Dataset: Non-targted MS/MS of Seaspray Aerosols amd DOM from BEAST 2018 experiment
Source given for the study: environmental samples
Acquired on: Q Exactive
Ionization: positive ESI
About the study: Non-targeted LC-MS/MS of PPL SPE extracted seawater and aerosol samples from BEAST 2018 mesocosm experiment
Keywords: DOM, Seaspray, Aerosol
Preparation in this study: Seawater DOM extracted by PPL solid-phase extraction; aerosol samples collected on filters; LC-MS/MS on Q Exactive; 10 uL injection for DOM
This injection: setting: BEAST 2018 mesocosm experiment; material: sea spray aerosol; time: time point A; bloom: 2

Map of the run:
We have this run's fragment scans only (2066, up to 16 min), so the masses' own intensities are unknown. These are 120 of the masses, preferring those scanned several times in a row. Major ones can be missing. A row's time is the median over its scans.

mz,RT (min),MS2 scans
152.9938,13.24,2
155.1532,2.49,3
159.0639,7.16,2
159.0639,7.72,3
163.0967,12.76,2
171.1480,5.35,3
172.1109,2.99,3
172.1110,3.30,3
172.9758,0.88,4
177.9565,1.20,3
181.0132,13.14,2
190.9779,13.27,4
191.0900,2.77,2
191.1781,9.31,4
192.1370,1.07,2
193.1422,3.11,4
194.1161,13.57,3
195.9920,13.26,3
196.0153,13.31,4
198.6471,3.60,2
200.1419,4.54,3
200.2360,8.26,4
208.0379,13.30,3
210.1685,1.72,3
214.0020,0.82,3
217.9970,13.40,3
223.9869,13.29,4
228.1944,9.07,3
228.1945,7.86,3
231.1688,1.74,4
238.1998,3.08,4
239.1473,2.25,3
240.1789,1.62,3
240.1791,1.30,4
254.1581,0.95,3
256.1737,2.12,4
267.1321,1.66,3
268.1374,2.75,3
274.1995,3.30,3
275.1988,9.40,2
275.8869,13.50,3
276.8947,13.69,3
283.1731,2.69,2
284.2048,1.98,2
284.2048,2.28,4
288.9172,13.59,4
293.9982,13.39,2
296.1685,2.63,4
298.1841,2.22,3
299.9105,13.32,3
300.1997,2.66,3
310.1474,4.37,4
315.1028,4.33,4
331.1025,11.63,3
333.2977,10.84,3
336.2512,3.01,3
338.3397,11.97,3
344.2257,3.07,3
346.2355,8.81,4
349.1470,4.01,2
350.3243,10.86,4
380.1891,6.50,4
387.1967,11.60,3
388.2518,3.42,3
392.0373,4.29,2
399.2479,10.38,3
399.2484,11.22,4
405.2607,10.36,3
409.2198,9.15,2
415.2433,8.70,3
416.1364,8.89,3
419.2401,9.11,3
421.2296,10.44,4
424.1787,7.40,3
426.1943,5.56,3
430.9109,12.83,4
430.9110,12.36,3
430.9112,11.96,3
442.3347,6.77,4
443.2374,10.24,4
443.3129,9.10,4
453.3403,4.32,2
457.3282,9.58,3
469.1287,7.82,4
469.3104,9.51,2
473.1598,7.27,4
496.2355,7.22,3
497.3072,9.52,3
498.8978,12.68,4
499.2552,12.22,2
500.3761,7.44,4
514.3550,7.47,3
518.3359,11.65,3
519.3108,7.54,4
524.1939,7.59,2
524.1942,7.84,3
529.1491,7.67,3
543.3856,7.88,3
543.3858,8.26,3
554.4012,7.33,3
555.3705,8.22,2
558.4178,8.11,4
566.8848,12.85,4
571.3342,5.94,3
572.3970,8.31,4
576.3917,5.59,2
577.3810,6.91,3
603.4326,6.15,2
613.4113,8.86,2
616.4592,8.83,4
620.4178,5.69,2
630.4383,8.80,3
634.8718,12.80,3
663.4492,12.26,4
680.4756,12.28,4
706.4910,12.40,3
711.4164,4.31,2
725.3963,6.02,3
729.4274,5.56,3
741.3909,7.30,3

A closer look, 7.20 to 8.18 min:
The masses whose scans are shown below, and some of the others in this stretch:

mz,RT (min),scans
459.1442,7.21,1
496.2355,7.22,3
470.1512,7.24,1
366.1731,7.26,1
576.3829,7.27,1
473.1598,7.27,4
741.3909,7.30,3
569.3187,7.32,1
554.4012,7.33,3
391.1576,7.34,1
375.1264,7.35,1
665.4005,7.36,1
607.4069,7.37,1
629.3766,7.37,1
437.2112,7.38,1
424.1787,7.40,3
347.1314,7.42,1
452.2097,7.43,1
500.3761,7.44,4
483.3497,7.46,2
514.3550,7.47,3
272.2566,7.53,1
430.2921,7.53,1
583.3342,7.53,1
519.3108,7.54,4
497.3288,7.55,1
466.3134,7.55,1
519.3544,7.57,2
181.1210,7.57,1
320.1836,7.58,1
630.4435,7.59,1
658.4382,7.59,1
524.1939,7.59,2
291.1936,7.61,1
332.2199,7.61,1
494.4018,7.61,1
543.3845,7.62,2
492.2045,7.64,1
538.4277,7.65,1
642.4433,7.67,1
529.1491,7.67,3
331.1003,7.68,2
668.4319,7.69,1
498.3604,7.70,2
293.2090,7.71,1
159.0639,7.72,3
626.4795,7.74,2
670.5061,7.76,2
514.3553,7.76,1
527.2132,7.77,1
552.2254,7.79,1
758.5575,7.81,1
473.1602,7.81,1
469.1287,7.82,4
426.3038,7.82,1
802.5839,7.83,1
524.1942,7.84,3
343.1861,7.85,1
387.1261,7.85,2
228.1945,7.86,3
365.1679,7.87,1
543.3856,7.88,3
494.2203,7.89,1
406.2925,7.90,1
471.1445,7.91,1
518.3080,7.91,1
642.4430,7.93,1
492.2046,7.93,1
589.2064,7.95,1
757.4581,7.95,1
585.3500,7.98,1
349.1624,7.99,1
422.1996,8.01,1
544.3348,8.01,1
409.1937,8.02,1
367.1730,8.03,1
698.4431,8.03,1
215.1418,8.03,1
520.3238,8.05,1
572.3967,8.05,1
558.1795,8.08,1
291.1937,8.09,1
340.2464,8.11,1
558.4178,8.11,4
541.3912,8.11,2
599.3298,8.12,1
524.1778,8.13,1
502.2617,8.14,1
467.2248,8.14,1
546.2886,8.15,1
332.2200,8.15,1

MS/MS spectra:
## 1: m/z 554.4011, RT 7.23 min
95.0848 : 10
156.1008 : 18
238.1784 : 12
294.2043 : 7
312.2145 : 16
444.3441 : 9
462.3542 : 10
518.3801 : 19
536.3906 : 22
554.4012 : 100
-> Ion C31H56NO7+, likely [M+H]+ of C31H55NO7; structure open.
Fragment ions: 554.4012 precursor; 536.3906 C31H54NO6+ (loss of H2O); 518.3801 C31H52NO5+ (loss of 2 H2O); 462.3542 C28H48NO4+ (loss of C3H8O3); 444.3441 C28H46NO3+; 312.2145 C17H30NO4+; 294.2043 C17H28NO3+; 238.1784 C14H24NO2+; 156.1008 C8H14NO2+; 95.0848 C7H11+

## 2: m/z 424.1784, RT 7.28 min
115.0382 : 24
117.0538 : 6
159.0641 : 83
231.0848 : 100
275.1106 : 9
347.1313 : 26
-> Ion C17H30NO11+, likely [M+NH4]+ of C17H26O11; structure open. Class: Carboxylic acids and derivatives.
Fragment ions: 347.1313 C15H23O9+ (loss of C2H7NO2); 275.1106 C12H19O7+; 231.0848 C10H15O6+; 159.0641 C7H11O4+; 117.0538 C5H9O3+; 115.0382 C5H7O3+

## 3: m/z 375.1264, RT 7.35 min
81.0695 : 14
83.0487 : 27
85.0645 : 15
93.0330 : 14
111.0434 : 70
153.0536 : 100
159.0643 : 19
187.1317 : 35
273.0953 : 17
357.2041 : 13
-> Ion formula probably C16H23O10+.
Fragment ions: 273.0953 C12H17O7+; 187.1317 C10H19O3+; 159.0643 C7H11O4+; 153.0536 C8H9O3+; 111.0434 C6H7O2+; 93.0330 C6H5O+; 85.0645 C5H9O+; 83.0487 C5H7O+; 81.0695 C6H9+

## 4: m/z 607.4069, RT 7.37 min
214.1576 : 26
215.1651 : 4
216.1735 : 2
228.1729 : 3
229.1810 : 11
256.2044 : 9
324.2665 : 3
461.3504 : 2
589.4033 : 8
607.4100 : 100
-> Formula candidates: C37H55N2O5+ 0.47. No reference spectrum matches.

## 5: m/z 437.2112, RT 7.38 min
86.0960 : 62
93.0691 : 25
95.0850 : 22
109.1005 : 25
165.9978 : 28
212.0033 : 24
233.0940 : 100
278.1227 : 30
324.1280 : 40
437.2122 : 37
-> Small ions: 109.1005 C8H13+, 95.0850 C7H11+, 93.0691 C7H9+, 86.0960 C5H12N+. Commonly read as 86.0960 (leucine or isoleucine immonium), though other structures fit. Formula candidates: C19H37N2O5S2+ 0.08. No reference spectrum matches.

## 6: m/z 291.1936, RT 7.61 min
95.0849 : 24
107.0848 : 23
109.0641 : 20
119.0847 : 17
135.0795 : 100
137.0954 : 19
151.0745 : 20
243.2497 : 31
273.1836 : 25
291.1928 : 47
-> Ion C18H27O3+, likely [M+H]+ of C18H26O3; structure open.
Fragment ions: 291.1928 precursor; 273.1836 C18H25O2+ (loss of H2O); 151.0745 C9H11O2+; 137.0954 C9H13O+; 135.0795 C9H11O+; 119.0847 C9H11+; 109.0641 C7H9O+; 107.0848 C8H11+; 95.0849 C7H11+
Possible structures for C18H26O3 [M+H]+ (probability): 15,16-bisnor-13-oxo-8(17),11Elabdadien-19-oic acid, C=C1CCC2C(C)(C(=O)O)CCCC2(C)C1C=CC(C)=O (9%); CC(=O)C=CC=C(C)C=CC12OC1(C)CC(O)CC2(C)C (in silico) (4%); other (87%)

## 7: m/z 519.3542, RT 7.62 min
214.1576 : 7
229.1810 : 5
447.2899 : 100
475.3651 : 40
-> Ion formula probably C33H47N2O3+. This scan alone may not settle the call.
Fragment ions: 475.3651 C32H47N2O+ (loss of CO2); 447.2899 C33H37N+•; 214.1576 C15H20N+

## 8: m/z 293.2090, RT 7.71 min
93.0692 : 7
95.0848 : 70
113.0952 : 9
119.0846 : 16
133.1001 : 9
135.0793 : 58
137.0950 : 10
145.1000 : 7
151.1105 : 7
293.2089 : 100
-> Composition C18H29O3+; not identified further.
Fragment ions: 293.2089 precursor; 151.1105 C10H15O+; 145.1000 C11H13+; 137.0950 C9H13O+; 135.0793 C9H11O+; 133.1001 C10H13+; 119.0846 C9H11+; 113.0952 C7H13O+; 95.0848 C7H11+; 93.0692 C7H9+

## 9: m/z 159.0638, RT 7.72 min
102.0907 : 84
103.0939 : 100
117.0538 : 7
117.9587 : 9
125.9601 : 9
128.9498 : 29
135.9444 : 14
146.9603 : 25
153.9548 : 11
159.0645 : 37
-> Reads as inorganic or metal-containing ion. This scan alone may not settle the call.

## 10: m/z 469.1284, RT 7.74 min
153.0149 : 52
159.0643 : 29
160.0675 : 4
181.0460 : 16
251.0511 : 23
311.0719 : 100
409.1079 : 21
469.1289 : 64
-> Ion C19H26NaO12+, likely [M+Na]+ of C19H26O12; structure open. Class: Carboxylic acids and derivatives.
Fragment ions: 469.1289 precursor; 409.1079 C17H22NaO10+ (loss of C2H4O2); 311.0719 C12H16NaO8+; 251.0511 C10H12NaO6+; 181.0460 C7H10NaO4+; 159.0643 C7H11O4+; 153.0149 C5H6NaO4+

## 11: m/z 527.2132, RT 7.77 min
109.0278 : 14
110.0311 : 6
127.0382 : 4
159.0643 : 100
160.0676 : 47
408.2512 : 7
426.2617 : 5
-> Small ions: 159.0643 C7H11O4+, 109.0278 C6H5O2+. Formula: undetermined. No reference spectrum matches.

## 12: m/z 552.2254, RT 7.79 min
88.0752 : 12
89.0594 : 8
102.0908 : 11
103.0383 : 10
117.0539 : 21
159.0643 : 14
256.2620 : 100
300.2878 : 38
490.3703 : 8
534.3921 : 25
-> Formula only (level 4): ion C23H38NO14+; adduct uncertain.
Fragment ions: 256.2620 C16H34NO+; 159.0643 C7H11O4+; 117.0539 C5H9O3+; 103.0383 C4H7O3+; 89.0594 C4H9O2+

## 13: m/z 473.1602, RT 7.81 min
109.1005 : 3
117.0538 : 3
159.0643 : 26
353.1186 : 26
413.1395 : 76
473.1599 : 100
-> Tentatively CC(=O)OCC(COC(C)=O)OCC(COC(COC(C)=O)COC(C)=O)OC(C)=O or a related isomer (C19H30O12, [M+Na]+). Class: Carboxylic acids and derivatives.
Fragment ions: 473.1599 precursor; 413.1395 C17H26NaO10+ (loss of C2H4O2); 353.1186 C15H22NaO8+; 159.0643 C7H11O4+; 117.0538 C5H9O3+; 109.1005 C8H13+
Possible structures for C19H30O12 [M+Na]+ (probability): CC(=O)OCC(COC(C)=O)OCC(COC(COC(C)=O)COC(C)=O)OC(C)=O (22%); CC(=O)OCC(COCC(COC(C)=O)OC(COC(C)=O)COC(C)=O)OC(C)=O (12%); CC(=O)OCC(COCC(COCC(COC(C)=O)OC(C)=O)OC(C)=O)OC(C)=O (in silico) (3%); CC(=O)OCC(COCC(COC(C)=O)OC(C)=O)OCC(COC(C)=O)OC(C)=O (in silico) (3%); other (60%)

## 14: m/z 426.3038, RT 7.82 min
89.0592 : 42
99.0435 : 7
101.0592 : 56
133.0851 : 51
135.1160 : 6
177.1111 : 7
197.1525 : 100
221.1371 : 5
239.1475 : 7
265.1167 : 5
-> Ion C20H44NO8+, likely [M+NH4]+ of C20H40O8; structure open. Class: Fatty Acyls.
Fragment ions: 239.1475 C10H23O6+; 221.1371 C10H21O5+; 197.1525 C12H21O2+; 177.1111 C8H17O4+; 135.1160 C10H15+; 133.0851 C6H13O3+; 101.0592 C5H9O2+; 99.0435 C5H7O2+; 89.0592 C4H9O2+

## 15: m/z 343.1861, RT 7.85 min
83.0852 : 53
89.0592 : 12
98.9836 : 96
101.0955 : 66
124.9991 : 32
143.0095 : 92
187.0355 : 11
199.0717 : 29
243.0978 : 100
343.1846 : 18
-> Tentatively bis(2-butoxyethyl) 2-hydroxyethyl phosphate, CCCCOCCOP(=O)(OCCO)OCCOCCCC or a related isomer (C14H31O7P, [M+H]+). Class: Organic phosphoric acids and derivatives.
Fragment ions: 343.1846 precursor; 243.0978 C8H20O6P+; 199.0717 C6H16O5P+; 187.0355 C4H12O6P+; 143.0095 C2H8O5P+; 124.9991 C2H6O4P+; 101.0955 C6H13O+; 98.9836 H4O4P+; 89.0592 C4H9O2+; 83.0852 C6H11+
Possible structures for C14H31O7P [M+H]+ (probability): bis(2-butoxyethyl) 2-hydroxyethyl phosphate, CCCCOCCOP(=O)(OCCO)OCCOCCCC (48%); CCCCOCCOCCOP(=O)(O)OCCOCCCC (in silico) (5%); other (47%)

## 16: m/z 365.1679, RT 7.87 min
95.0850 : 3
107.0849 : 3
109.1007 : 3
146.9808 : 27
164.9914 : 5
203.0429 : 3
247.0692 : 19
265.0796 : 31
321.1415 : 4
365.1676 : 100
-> Elutes with scan 15, and together they fit one molecule, C14H31O7P, as [M+H]+ there and [M+Na]+ here. So this ion is probably C14H31NaO7P+.
Fragment ions: 365.1676 precursor; 321.1415 C12H27NaO6P+ (loss of C2H4O); 265.0796 C8H19NaO6P+; 247.0692 C8H17NaO5P+; 203.0429 C6H13NaO4P+; 164.9914 C2H7NaO5P+; 146.9808 C2H5NaO4P+; 109.1007 C8H13+; 107.0849 C8H11+; 95.0850 C7H11+
Possible structures for C14H31O7P [M+Na]+ (probability): bis(2-butoxyethyl) 2-hydroxyethyl phosphate, CCCCOCCOP(=O)(OCCO)OCCOCCCC (47%); other (53%)

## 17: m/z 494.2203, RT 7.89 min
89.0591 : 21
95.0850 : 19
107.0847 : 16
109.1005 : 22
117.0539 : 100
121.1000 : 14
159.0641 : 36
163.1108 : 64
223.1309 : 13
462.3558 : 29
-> Ion formula probably C21H36NO12+.
Fragment ions: 223.1309 C13H19O3+; 163.1108 C11H15O+; 159.0641 C7H11O4+; 121.1000 C9H13+; 117.0539 C5H9O3+; 109.1005 C8H13+; 107.0847 C8H11+; 95.0850 C7H11+; 89.0591 C4H9O2+

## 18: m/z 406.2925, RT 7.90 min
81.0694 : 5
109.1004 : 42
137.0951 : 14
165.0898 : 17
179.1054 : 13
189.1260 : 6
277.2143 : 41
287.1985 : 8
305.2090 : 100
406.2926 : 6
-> Composition C24H40NO4+; not identified further.
Fragment ions: 406.2926 precursor; 305.2090 C19H29O3+; 287.1985 C19H27O2+; 277.2143 C18H29O2+; 189.1260 C13H17O+; 179.1054 C11H15O2+; 165.0898 C10H13O2+; 137.0951 C9H13O+; 109.1004 C8H13+; 81.0694 C6H9+

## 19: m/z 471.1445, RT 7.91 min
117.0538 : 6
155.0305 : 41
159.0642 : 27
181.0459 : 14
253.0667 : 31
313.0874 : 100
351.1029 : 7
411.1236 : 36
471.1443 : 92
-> Ion C19H28NaO12+, likely [M+Na]+ of C19H28O12; structure open. Class: Carboxylic acids and derivatives.
Fragment ions: 471.1443 precursor; 411.1236 C17H24NaO10+ (loss of C2H4O2); 351.1029 C15H20NaO8+; 313.0874 C12H18NaO8+; 253.0667 C10H14NaO6+; 181.0459 C7H10NaO4+; 159.0642 C7H11O4+; 155.0305 C5H8NaO4+; 117.0538 C5H9O3+

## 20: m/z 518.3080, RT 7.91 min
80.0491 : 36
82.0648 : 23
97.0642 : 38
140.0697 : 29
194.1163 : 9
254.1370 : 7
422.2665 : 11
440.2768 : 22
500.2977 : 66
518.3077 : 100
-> Composition C29H44NO7+; not identified further.
Fragment ions: 518.3077 precursor; 500.2977 C29H42NO6+ (loss of H2O); 440.2768 C27H38NO4+ (loss of C2H6O3); 422.2665 C27H36NO3+; 254.1370 C13H20NO4+; 194.1163 C11H16NO2+; 140.0697 C7H10NO2+; 97.0642 C6H9O+; 82.0648 C5H8N+; 80.0491 C5H6N+

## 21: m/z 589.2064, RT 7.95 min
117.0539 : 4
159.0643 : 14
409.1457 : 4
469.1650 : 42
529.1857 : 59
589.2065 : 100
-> Tentatively CC(=O)OCC(COCC(COC(C)=O)OC(COCC(COC(C)=O)OC(C)=O)COC(C)=O)OC(C)=O or a related isomer (C24H38O15, [M+Na]+).
Fragment ions: 589.2065 precursor; 529.1857 C22H34NaO13+ (loss of C2H4O2); 469.1650 C20H30NaO11+; 159.0643 C7H11O4+; 117.0539 C5H9O3+
Possible structures for C24H38O15 [M+Na]+ (probability): CC(=O)OCC(COCC(COC(C)=O)OC(COCC(COC(C)=O)OC(C)=O)COC(C)=O)OC(C)=O (13%); CC(=O)OCC(COC(C)=O)OCC(COC(COC(C)=O)COC(C)=O)OCC(COC(C)=O)OC(C)=O (7%); CC(=O)OCC(COCC(COCC(COC(C)=O)OC(C)=O)OCC(COC(C)=O)OC(C)=O)OC(C)=O (in silico) (6%); other (74%)

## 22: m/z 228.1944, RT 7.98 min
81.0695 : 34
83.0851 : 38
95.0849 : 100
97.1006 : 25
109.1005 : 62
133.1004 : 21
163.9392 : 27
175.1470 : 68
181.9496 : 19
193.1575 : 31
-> Composition C13H26NO2+; not identified further. Class: Fatty Acyls.
Fragment ions: 193.1575 C13H21O+ (loss of H2O + NH3); 175.1470 C13H19+ (loss of 2 H2O + NH3); 133.1004 C10H13+; 109.1005 C8H13+; 97.1006 C7H13+; 95.0849 C7H11+; 83.0851 C6H11+; 81.0695 C6H9+

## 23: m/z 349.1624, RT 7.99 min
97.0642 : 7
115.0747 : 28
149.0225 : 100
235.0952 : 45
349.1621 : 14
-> Composition C19H25O6+; not identified further.
Fragment ions: 349.1621 precursor; 235.0952 C13H15O4+; 149.0225 C8H5O3+; 115.0747 C6H11O2+; 97.0642 C6H9O+

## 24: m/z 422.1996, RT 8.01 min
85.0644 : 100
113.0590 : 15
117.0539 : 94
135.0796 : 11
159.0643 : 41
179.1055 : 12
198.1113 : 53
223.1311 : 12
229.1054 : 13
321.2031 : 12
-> The ion is best explained as C18H32NO10+.
Fragment ions: 229.1054 C11H17O5+; 223.1311 C13H19O3+; 198.1113 C10H16NO3+; 179.1055 C11H15O2+; 159.0643 C7H11O4+; 135.0796 C9H11O+; 117.0539 C5H9O3+; 113.0590 C6H9O2+; 85.0644 C5H9O+

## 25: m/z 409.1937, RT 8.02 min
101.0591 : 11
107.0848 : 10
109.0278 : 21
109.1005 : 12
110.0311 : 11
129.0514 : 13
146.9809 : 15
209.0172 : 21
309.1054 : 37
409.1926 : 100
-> Ion C16H35NaO8P+, likely [M+Na]+ of C16H35O8P; structure open. Class: Organic phosphoric acids and derivatives.
Fragment ions: 409.1926 precursor; 309.1054 C10H23NaO7P+; 209.0172 C4H11NaO6P+; 146.9809 C2H5NaO4P+; 129.0514 C4H10NaO3+; 109.1005 C8H13+; 109.0278 C6H5O2+; 107.0848 C8H11+; 101.0591 C5H9O2+
Possible structures for C16H35O8P [M+Na]+ (probability): CCCCOCCOP(=O)(OCCOCCO)OCCOCCCC (in silico) (18%); other (82%)

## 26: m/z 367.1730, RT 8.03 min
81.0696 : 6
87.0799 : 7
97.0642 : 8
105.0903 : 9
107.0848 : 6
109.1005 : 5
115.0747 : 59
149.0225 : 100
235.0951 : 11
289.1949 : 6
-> Ion C19H27O7+, likely [M+H]+ of C19H26O7; structure open.
Fragment ions: 235.0951 C13H15O4+; 149.0225 C8H5O3+; 115.0747 C6H11O2+; 109.1005 C8H13+; 107.0848 C8H11+; 105.0903 C5H13O2+; 97.0642 C6H9O+; 87.0799 C5H11O+; 81.0696 C6H9+

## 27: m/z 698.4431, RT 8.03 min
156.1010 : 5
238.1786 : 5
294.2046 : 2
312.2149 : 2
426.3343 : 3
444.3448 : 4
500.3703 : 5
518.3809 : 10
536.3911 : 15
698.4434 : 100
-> Ion formula probably C37H64NO11+.
Fragment ions: 698.4434 precursor; 536.3911 C31H54NO6+; 518.3809 C31H52NO5+; 500.3703 C31H50NO4+; 444.3448 C28H46NO3+; 426.3343 C28H44NO2+; 312.2149 C17H30NO4+; 294.2046 C17H28NO3+; 238.1786 C14H24NO2+; 156.1010 C8H14NO2+

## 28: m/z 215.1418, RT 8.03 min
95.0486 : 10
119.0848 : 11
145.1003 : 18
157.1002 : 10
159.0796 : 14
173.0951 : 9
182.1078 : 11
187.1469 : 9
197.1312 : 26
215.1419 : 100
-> Composition C15H19O+; not identified further. Class: Prenol lipids. May be an in-source fragment.
Fragment ions: 215.1419 precursor; 197.1312 C15H17+ (loss of H2O); 187.1469 C14H19+ (loss of CO); 182.1078 C14H14+•; 173.0951 C12H13O+ (loss of C3H6); 159.0796 C11H11O+ (loss of C4H8); 157.1002 C12H13+ (loss of C3H6O); 145.1003 C11H13+ (loss of C4H6O); 119.0848 C9H11+ (loss of C6H8O); 95.0486 C6H7O+

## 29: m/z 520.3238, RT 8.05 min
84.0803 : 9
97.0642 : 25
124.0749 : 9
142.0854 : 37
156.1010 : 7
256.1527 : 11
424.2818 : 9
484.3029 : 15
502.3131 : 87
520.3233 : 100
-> Composition C29H46NO7+; not identified further.
Fragment ions: 520.3233 precursor; 502.3131 C29H44NO6+ (loss of H2O); 484.3029 C29H42NO5+ (loss of 2 H2O); 424.2818 C27H38NO3+; 256.1527 C13H22NO4+; 156.1010 C8H14NO2+; 142.0854 C7H12NO2+; 124.0749 C7H10NO+; 97.0642 C6H9O+; 84.0803 C5H10N+

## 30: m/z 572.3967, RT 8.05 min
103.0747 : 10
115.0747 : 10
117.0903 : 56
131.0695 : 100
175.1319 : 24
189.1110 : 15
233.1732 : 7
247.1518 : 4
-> Ion C27H58NO11+, likely [M+NH4]+ of C27H54O11; structure open. Class: Organooxygen compounds.
Fragment ions: 247.1518 C12H23O5+; 233.1732 C12H25O4+; 189.1110 C9H17O4+; 175.1319 C9H19O3+; 131.0695 C6H11O3+; 117.0903 C6H13O2+; 115.0747 C6H11O2+; 103.0747 C5H11O2+
Possible structures for C27H54O11 [M+NH4]+ (probability): CC(O)COC(C)COC(C)COC(C)COC(C)COC(C)COC(C)COC(C)COC(C)C(=O)O (in silico) (21%); CC(O)COC(C)COC(C)COC(C)C(=O)OC(C)COC(C)COC(C)COC(C)COC(C)CO (6%); CC(O)COC(C)COC(C)COC(C)COC(C)COC(C)COC(C)COC(C)COCCC(=O)O (4%); other (69%)

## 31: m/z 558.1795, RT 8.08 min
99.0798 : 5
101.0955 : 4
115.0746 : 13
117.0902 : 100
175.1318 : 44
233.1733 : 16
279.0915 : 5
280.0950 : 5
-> Small ions: 117.0902 C6H13O2+, 115.0746 C6H11O2+. Formula: undetermined. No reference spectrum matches.

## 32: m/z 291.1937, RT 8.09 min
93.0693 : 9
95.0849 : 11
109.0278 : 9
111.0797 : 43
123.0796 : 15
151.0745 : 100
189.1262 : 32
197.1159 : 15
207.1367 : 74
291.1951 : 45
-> Composition C18H27O3+; not identified further.
Fragment ions: 291.1951 precursor; 207.1367 C13H19O2+ (loss of C5H8O); 197.1159 C11H17O3+ (loss of C7H10); 189.1262 C13H17O+; 151.0745 C9H11O2+; 123.0796 C8H11O+; 111.0797 C7H11O+; 109.0278 C6H5O2+; 95.0849 C7H11+; 93.0693 C7H9+

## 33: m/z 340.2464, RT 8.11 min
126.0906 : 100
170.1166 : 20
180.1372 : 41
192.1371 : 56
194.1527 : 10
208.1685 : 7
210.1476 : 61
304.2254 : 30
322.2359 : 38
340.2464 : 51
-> Ion C19H34NO4+, likely [M+H]+ of C19H33NO4; structure open.
Fragment ions: 340.2464 precursor; 322.2359 C19H32NO3+ (loss of H2O); 304.2254 C19H30NO2+ (loss of 2 H2O); 210.1476 C12H20NO2+; 208.1685 C13H22NO+; 194.1527 C12H20NO+; 192.1371 C12H18NO+; 180.1372 C11H18NO+; 170.1166 C9H16NO2+; 126.0906 C7H12NO+

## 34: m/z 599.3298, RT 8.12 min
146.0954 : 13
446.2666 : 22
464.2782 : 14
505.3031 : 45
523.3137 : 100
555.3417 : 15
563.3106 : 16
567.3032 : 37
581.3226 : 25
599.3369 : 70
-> Neutral losses: CH4O to 567.3032. Formula candidates: C33H47N2O8+ 0.54. The first would be C33H46N2O8 as [M+H]+. Assuming C33H47N2O8+: fragments: 567.3032 C32H43N2O7+, 523.3137 C31H43N2O5+, 505.3031 C31H41N2O4+, 446.2666 C29H36NO3+, 146.0954 C10H12N+. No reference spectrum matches.

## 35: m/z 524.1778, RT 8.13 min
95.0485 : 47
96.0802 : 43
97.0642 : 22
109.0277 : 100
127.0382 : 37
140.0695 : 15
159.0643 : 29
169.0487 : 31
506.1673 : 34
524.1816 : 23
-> Neutral losses: H2O to 506.1673. Formula candidates: C30H26N3O6+ 0.68. The first would be C30H25N3O6 as [M+H]+. Assuming C30H26N3O6+: assigned product ions: 506.1673 C30H24N3O5+, 169.0487 C8H9O4+, 159.0643 C7H11O4+, 140.0695 C7H10NO2+, 127.0382 C6H7O3+, 109.0277 C6H5O2+, 97.0642 C6H9O+, 96.0802 C6H10N+, 95.0485 C6H7O+. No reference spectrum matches.

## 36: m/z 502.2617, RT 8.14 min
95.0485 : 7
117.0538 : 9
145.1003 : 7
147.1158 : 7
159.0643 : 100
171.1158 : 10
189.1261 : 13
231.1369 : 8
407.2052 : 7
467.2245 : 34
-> Ion C24H40NO10+, likely [M+NH4]+ of C24H36O10; structure open.
Fragment ions: 467.2245 C24H35O9+ (loss of H2O + NH3); 231.1369 C15H19O2+; 189.1261 C13H17O+; 171.1158 C13H15+; 159.0643 C7H11O4+; 147.1158 C11H15+; 145.1003 C11H13+; 117.0538 C5H9O3+; 95.0485 C6H7O+

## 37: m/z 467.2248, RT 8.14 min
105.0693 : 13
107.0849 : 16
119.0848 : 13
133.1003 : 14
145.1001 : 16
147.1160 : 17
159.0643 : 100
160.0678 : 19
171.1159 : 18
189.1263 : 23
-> Elutes with scan 36, and together they fit one molecule, C24H36O10, as [M+NH4]+ there and [M+H-H2O]+ here. The ion is then C24H35O9+.
Fragment ions: 189.1263 C13H17O+; 171.1159 C13H15+; 159.0643 C7H11O4+; 147.1160 C11H15+; 145.1001 C11H13+; 133.1003 C10H13+; 119.0848 C9H11+; 107.0849 C8H11+; 105.0693 C8H9+

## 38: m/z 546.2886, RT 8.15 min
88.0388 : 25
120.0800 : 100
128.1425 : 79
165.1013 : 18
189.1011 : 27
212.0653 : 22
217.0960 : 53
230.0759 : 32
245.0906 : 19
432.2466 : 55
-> Ion C27H40N5O7+, likely [M+H]+ of C27H39N5O7; structure open.
Fragment ions: 432.2466 C23H34N3O5+; 245.0906 C13H13N2O3+; 230.0759 C8H12N3O5+; 217.0960 C12H13N2O2+; 212.0653 C8H10N3O4+; 189.1011 C11H13N2O+; 165.1013 C9H13N2O+; 128.1425 C8H18N+; 120.0800 C8H10N+; 88.0388 C3H6NO2+

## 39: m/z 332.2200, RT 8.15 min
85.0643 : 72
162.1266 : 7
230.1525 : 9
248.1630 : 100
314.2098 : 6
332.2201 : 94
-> Composition C20H30NO3+; not identified further.
Fragment ions: 332.2201 precursor; 314.2098 C20H28NO2+ (loss of H2O); 248.1630 C15H22NO2+ (loss of C5H8O); 230.1525 C15H20NO+; 162.1266 C11H16N+; 85.0643 C5H9O+

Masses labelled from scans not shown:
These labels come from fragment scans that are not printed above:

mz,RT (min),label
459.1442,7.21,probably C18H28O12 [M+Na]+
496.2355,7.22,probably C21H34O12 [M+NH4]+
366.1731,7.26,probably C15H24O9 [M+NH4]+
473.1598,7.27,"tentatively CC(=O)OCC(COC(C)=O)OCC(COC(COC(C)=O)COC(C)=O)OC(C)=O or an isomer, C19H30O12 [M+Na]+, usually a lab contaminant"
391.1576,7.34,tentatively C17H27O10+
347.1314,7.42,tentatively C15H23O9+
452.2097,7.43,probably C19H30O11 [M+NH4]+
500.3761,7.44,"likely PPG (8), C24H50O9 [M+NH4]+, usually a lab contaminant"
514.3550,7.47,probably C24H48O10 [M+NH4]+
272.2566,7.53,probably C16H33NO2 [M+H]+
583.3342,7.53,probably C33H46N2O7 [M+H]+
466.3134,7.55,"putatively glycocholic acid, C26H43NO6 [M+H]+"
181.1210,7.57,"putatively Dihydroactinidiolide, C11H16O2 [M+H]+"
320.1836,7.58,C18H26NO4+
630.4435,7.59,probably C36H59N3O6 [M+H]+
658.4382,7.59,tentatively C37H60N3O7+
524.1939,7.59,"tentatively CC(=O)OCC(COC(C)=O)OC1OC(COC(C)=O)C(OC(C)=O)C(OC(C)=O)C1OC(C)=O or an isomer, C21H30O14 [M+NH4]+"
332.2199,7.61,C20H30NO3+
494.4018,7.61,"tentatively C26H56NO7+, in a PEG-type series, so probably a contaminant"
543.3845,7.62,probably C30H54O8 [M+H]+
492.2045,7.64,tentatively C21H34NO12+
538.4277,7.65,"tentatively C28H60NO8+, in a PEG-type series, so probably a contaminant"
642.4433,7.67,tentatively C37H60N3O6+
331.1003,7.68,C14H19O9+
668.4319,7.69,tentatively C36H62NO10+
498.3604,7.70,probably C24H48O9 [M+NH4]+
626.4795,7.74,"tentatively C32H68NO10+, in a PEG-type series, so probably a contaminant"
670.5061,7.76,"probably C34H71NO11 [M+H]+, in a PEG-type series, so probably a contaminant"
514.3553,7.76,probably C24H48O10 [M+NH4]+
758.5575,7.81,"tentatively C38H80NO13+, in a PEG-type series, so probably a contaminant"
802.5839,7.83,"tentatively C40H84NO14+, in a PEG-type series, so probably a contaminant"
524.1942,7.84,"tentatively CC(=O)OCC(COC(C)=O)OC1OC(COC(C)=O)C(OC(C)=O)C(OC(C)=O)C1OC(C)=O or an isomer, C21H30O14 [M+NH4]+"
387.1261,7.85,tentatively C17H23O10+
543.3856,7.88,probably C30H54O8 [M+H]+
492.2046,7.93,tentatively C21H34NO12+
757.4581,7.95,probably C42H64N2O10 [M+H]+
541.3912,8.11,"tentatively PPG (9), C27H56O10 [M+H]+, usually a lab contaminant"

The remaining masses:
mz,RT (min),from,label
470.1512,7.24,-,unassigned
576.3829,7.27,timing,probably [M+Na]+ of the molecule that gives 554.4012 (C31H55NO7)
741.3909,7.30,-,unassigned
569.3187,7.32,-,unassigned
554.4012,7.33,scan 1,probably C31H55NO7 [M+H]+
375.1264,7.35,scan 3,tentatively C16H23O10+
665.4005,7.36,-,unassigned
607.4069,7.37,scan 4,unassigned
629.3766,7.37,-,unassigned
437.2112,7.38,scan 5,unassigned
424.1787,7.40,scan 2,probably C17H26O11 [M+NH4]+
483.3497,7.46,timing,"probably [M+H]+ of the molecule that gives 500.3761 (likely PPG (8)), usually a lab contaminant"
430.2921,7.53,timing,probably [M+H-2H2O]+ of the molecule that gives 466.3134 (putatively glycocholic acid)
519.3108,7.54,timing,probably [M+Na]+ of the molecule that gives 514.3550 (C24H48O10)
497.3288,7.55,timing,probably [M+H]+ of the molecule that gives 514.3550 (C24H48O10)
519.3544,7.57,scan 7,tentatively C33H47N2O3+
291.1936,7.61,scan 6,probably C18H26O3 [M+H]+
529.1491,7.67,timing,probably [M+Na]+ of the molecule that gives 524.1939 (C21H30O14)
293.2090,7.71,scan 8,C18H29O3+
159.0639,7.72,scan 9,probably an inorganic or metal-containing ion
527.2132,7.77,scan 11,unassigned
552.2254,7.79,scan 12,C23H38NO14+
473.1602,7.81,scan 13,"tentatively CC(=O)OCC(COC(C)=O)OCC(COC(COC(C)=O)COC(C)=O)OC(C)=O or an isomer, C19H30O12 [M+Na]+, usually a lab contaminant"
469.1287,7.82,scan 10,probably C19H26O12 [M+Na]+
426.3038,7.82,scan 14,probably C20H40O8 [M+NH4]+
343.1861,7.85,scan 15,"tentatively bis(2-butoxyethyl) 2-hydroxyethyl phosphate or an isomer, C14H31O7P [M+H]+, usually a lab contaminant"
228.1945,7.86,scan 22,C13H26NO2+
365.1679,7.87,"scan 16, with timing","probably [M+Na]+ of the molecule that gives 343.1861 (tentatively bis(2-butoxyethyl) 2-hydroxyethyl phosphate or an isomer), usually a lab contaminant"
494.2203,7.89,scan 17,tentatively C21H36NO12+
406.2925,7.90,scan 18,C24H40NO4+
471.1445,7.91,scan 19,probably C19H28O12 [M+Na]+
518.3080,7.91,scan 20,C29H44NO7+
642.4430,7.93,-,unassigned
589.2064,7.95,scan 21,"tentatively CC(=O)OCC(COCC(COC(C)=O)OC(COCC(COC(C)=O)OC(C)=O)COC(C)=O)OC(C)=O or an isomer, C24H38O15 [M+Na]+, usually a lab contaminant"
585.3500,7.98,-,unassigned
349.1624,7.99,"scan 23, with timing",probably [M+H-H2O]+ of the molecule that gives 367.1730 (C19H26O7)
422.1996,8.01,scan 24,C18H32NO10+
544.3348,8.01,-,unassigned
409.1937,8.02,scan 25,probably C16H35O8P [M+Na]+
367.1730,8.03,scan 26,probably C19H26O7 [M+H]+
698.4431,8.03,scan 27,tentatively C37H64NO11+
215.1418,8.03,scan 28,C15H19O+
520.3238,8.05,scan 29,C29H46NO7+
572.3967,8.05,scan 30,probably C27H54O11 [M+NH4]+
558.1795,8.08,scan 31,unassigned
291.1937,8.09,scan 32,C18H27O3+
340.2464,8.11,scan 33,probably C19H33NO4 [M+H]+
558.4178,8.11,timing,"probably [M+NH4]+ of the molecule that gives 541.3912 (tentatively PPG (9)), usually a lab contaminant"
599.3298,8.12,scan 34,unassigned
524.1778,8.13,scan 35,unassigned
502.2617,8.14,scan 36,probably C24H36O10 [M+NH4]+
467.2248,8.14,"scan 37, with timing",probably [M+H-H2O]+ of the molecule that gives 502.2617 (C24H36O10)
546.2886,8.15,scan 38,probably C27H39N5O7 [M+H]+
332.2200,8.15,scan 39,C20H30NO3+

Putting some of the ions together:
- At 7.33 min, 2 masses probably come from one molecule, C31H55NO7: 554.4012 [M+H]+ and 576.3829 [M+Na]+.
- At 7.44 min, 2 masses probably come from one molecule, likely PPG (8) (C24H50O9), usually a lab contaminant: 500.3761 [M+NH4]+ and 483.3497 [M+H]+.
- At 7.47 min, 3 masses probably come from one molecule, C24H48O10: 514.3550 [M+NH4]+, 497.3288 [M+H]+ and 519.3108 [M+Na]+.
- At 7.55 min, 2 masses probably come from one molecule, putatively glycocholic acid (C26H43NO6): 466.3134 [M+H]+ and 430.2921 [M+H-2H2O]+.
- At 7.59 min, 2 masses probably come from one molecule, tentatively CC(=O)OCC(COC(C)=O)OC1OC(COC(C)=O)C(OC(C)=O)C(OC(C)=O)C1OC(C)=O or an isomer (C21H30O14): 524.1939 [M+NH4]+ and 529.1491 [M+Na]+.
- At 7.85 min, 2 masses probably come from one molecule, tentatively bis(2-butoxyethyl) 2-hydroxyethyl phosphate or an isomer (C14H31O7P), usually a lab contaminant: 343.1861 [M+H]+ and 365.1679 [M+Na]+.
- At 8.03 min, 2 masses probably come from one molecule, C19H26O7: 367.1730 [M+H]+ and 349.1624 [M+H-H2O]+.
- At 8.11 min, 2 masses probably come from one molecule, tentatively PPG (9) (C27H56O10), usually a lab contaminant: 541.3912 [M+H]+ and 558.4178 [M+NH4]+.
- At 8.14 min, 2 masses probably come from one molecule, C24H36O10: 502.2617 [M+NH4]+ and 467.2248 [M+H-H2O]+.